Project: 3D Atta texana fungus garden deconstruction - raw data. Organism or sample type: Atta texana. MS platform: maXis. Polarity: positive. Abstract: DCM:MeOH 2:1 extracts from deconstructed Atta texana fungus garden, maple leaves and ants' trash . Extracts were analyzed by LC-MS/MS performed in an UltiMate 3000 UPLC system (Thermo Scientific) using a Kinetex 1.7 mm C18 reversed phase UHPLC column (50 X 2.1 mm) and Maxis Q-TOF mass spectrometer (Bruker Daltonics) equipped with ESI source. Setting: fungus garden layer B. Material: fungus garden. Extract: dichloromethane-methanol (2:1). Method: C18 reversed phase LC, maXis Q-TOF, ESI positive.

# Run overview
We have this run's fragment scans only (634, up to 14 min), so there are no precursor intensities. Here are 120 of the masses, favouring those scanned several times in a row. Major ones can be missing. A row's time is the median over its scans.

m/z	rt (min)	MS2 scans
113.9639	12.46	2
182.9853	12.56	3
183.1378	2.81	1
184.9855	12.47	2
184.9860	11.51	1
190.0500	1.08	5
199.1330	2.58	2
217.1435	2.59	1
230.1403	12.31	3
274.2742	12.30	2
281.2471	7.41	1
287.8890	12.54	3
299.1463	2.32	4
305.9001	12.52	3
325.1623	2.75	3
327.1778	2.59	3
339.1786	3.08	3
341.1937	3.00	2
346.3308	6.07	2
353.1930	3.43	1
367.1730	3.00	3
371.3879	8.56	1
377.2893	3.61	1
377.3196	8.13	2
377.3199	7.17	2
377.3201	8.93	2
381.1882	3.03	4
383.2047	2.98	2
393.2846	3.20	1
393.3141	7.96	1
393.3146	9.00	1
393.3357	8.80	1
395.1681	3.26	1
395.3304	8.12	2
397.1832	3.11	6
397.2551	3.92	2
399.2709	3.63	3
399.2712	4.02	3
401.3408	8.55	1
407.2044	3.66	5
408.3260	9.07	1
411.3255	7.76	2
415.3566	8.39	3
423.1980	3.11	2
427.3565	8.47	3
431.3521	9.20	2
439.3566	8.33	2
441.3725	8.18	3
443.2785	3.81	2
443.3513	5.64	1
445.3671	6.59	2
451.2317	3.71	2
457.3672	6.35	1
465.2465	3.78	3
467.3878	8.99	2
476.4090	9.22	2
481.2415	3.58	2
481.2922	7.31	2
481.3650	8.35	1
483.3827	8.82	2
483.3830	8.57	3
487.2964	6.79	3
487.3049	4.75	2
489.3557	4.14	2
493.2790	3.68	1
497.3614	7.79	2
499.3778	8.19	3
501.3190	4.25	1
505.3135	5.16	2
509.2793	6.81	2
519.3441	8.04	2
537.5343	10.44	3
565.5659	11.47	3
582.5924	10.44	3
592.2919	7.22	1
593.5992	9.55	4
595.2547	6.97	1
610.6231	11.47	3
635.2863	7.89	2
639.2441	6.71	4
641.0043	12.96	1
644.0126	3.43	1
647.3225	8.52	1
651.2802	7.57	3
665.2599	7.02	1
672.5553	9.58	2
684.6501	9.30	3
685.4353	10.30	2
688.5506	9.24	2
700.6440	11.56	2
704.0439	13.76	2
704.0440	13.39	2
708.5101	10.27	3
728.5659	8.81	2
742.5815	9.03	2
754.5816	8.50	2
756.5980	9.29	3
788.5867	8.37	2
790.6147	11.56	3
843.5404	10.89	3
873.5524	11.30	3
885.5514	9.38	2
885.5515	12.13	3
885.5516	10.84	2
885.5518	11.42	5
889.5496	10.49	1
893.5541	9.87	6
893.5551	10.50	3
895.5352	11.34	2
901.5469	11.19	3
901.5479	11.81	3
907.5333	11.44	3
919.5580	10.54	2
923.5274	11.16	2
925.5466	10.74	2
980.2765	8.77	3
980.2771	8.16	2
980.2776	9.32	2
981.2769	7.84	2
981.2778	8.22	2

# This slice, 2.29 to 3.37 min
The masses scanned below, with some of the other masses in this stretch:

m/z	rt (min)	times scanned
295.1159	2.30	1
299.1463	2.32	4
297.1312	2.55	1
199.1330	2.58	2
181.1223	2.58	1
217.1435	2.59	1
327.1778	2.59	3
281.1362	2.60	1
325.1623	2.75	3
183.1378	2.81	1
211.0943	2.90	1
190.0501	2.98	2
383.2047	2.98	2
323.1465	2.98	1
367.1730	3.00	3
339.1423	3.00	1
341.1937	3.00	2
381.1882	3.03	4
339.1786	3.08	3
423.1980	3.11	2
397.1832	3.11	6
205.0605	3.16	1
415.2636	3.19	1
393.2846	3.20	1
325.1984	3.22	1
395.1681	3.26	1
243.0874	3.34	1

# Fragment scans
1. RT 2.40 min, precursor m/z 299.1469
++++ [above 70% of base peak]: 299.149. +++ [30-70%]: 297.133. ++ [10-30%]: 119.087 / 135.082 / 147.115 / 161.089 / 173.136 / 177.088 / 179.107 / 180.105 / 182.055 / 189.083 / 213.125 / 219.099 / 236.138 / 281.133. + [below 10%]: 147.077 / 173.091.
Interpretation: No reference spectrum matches. No confident formula.

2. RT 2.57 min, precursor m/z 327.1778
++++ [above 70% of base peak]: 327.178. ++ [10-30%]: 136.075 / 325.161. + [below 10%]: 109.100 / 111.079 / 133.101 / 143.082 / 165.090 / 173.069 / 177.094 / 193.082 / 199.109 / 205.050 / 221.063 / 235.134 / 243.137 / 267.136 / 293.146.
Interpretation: Tentative composition C16H24N4NaO2+. A better scan would help confirm this. (p = 0.71).
Peaks:
- 109.100 = C8H13+
- 133.101 = C10H13+
- 136.075 = C6H8N4+•
- 165.090 = C10H13O2+
- 199.109 = C12H16NaO+
- 235.134 = C15H18NNa+•
- 327.178 = C16H24N4NaO2+ (precursor)

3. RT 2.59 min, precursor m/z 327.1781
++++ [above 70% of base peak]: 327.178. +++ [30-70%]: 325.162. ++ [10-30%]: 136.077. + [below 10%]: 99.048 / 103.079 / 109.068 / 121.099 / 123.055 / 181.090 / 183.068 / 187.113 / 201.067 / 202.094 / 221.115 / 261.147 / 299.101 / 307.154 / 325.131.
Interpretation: Tentative composition C16H24N4NaO2+. A better scan would help confirm this.

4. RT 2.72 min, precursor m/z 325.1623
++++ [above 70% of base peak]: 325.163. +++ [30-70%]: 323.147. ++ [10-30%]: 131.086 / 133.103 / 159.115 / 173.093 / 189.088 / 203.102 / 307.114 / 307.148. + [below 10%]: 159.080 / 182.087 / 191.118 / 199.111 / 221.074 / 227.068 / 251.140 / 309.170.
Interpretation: Tentative composition C15H26NaO6+. A better scan would help confirm this.

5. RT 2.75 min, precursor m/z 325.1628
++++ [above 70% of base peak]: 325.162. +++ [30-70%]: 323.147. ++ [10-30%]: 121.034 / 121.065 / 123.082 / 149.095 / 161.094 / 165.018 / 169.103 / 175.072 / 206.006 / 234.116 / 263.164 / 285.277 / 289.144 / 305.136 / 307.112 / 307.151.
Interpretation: Tentative composition C15H26NaO6+. A better scan would help confirm this.

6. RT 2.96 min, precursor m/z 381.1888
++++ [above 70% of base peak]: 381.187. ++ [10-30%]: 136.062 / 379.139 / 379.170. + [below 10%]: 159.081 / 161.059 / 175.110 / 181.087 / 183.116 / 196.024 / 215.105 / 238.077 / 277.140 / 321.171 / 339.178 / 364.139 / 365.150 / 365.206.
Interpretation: Tentative composition C18H30NaO7+. A better scan would help confirm this.

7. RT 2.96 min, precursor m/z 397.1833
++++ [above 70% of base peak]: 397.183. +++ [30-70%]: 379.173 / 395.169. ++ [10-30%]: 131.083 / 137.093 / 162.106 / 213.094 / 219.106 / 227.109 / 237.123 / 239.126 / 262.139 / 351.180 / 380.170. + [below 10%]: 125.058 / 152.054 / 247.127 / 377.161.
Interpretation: Tentative composition C18H30NaO8+. A better scan would help confirm this.

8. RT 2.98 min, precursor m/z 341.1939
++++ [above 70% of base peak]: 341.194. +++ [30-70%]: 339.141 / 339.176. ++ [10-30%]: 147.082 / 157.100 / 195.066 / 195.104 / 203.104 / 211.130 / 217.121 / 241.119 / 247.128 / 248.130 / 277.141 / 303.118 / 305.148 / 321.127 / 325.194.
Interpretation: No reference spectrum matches. No confident formula.

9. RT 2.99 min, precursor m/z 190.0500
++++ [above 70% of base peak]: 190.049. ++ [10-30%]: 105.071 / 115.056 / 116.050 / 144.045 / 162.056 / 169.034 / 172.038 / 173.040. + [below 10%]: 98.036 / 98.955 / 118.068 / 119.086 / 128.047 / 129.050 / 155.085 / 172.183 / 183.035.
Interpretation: C10H8NO3+; most likely C10H7NO3 as [M+H]+. No structure assigned.

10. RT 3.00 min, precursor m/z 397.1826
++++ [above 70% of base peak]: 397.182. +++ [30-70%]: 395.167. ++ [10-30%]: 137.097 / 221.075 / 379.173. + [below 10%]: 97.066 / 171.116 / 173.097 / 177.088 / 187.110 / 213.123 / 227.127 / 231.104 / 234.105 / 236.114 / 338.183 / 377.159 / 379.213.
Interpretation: Tentative composition C18H30NaO8+. A better scan would help confirm this.

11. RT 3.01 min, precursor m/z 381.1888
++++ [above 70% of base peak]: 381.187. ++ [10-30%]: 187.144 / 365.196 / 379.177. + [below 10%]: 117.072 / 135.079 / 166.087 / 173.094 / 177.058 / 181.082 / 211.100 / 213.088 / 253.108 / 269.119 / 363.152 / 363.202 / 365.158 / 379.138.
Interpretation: Tentative composition C18H30NaO7+. A better scan would help confirm this.

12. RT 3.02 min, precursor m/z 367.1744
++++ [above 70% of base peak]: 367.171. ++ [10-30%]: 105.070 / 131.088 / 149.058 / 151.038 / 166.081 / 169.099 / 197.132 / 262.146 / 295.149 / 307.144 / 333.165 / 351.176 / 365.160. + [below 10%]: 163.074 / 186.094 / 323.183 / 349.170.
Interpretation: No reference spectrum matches. No confident formula. Fragments with one fitting formula: 105.070 C8H9+.

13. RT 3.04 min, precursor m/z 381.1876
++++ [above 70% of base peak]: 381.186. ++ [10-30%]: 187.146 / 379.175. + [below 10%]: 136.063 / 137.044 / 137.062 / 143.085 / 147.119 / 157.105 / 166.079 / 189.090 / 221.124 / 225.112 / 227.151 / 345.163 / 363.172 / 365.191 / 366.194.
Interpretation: Tentative composition C18H30NaO7+.

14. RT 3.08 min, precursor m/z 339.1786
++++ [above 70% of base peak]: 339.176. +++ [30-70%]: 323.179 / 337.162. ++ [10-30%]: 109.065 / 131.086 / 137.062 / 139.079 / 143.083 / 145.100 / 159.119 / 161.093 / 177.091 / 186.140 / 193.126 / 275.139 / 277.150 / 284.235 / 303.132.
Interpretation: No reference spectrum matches. No confident formula. Fragments with one fitting formula: 145.100 C11H13+, 131.086 C10H11+, 109.065 C7H9O+.

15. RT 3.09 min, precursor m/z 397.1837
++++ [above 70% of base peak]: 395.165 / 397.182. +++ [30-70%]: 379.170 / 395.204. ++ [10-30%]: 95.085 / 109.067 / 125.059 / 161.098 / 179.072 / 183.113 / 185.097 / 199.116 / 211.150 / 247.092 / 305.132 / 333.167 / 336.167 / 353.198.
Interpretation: Tentative composition C18H30NaO8+. A better scan would help confirm this.

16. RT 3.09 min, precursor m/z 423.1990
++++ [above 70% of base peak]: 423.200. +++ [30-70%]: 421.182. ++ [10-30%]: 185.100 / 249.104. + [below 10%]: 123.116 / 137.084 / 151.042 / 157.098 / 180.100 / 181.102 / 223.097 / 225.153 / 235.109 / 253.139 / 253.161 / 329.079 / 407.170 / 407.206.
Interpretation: Tentative composition C20H32NaO8+. A better scan would help confirm this.

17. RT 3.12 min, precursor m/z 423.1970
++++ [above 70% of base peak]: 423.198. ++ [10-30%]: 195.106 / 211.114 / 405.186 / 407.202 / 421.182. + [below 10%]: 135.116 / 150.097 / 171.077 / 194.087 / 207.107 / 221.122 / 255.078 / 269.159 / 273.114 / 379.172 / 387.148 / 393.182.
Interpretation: Tentative composition C20H32NaO8+. A better scan would help confirm this.

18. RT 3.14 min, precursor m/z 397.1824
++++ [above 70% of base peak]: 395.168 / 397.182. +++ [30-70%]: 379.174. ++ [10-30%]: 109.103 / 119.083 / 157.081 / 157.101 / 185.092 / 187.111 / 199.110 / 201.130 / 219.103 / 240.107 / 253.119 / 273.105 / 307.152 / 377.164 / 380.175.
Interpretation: Tentative composition C18H30NaO8+.

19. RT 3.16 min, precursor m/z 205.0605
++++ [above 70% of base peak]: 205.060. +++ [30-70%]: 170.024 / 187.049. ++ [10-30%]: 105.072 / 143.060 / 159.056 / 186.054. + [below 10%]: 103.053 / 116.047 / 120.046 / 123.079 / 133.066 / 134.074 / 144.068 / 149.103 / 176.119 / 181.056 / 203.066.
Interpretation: C10H9N2O3+; most likely C10H8N2O3 as [M+H]+. No structure assigned.

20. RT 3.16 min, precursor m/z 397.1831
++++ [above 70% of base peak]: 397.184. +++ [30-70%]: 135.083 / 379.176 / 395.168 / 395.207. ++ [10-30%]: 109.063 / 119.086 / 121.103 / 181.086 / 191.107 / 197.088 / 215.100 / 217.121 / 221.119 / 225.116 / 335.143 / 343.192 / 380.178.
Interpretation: Tentative composition C18H30NaO8+.

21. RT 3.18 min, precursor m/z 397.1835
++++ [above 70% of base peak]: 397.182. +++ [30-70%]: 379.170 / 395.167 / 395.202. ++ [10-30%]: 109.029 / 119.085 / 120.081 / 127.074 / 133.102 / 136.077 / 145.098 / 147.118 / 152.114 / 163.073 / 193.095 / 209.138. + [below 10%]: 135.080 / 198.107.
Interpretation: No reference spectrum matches. No confident formula. Fragments with one fitting formula: 135.080 C9H11O+, 120.081 C8H10N+, 119.085 C9H11+. Often a marker: 120.081 (phenylalanine immonium); isomers are possible.

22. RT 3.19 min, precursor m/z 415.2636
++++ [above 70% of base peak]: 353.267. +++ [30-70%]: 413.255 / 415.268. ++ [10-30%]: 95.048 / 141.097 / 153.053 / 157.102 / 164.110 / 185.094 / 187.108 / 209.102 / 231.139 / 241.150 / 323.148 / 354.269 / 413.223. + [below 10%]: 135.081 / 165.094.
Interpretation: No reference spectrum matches. No confident formula. Fragments with one fitting formula: 157.102 C12H13+, 135.081 C9H11O+.

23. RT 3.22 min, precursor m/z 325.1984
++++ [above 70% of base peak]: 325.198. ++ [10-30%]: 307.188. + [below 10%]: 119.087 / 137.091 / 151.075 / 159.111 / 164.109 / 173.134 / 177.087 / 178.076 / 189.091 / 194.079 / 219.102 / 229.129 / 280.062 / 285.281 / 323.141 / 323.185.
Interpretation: Tentative composition C16H30NaO5+. A better scan would help confirm this.

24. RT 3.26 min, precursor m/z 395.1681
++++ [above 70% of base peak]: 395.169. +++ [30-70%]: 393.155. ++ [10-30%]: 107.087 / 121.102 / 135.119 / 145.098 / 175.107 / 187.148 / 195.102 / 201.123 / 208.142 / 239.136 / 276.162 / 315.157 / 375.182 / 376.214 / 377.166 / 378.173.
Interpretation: Tentative composition C18H28NaO8+. A better scan would help confirm this.

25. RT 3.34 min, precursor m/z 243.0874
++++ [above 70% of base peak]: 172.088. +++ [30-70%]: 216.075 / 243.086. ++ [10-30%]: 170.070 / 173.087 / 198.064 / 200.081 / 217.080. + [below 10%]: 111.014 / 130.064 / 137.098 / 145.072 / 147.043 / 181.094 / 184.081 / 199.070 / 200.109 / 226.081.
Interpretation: [M+H]+ of C12H10N4O2; best candidate, uncertain: lumichrome, Cc1cc2nc3[nH]c(=O)[nH]c(=O)c3nc2cc1C.

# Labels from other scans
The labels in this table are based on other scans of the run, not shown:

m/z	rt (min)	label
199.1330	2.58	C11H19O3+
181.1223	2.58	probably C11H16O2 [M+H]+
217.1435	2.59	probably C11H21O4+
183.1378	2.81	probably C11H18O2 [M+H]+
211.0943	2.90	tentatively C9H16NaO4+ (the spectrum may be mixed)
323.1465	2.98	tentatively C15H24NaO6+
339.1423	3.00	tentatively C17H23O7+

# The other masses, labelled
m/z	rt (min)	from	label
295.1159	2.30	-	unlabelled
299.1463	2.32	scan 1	unlabelled
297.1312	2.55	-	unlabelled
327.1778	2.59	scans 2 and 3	tentatively C16H24N4NaO2+
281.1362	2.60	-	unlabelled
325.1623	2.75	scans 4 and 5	tentatively C15H26NaO6+
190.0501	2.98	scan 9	probably C10H7NO3 [M+H]+
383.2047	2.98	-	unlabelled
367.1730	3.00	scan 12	unlabelled
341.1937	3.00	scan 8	unlabelled
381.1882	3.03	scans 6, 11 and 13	tentatively C18H30NaO7+
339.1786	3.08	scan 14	unlabelled
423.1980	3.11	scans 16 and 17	tentatively C20H32NaO8+
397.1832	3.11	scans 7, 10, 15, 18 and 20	tentatively C18H30NaO8+
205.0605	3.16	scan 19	probably C10H8N2O3 [M+H]+
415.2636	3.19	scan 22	unlabelled
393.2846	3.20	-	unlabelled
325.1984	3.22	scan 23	tentatively C16H30NaO5+
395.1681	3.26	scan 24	tentatively C18H28NaO8+
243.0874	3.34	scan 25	tentatively lumichrome, C12H10N4O2 [M+H]+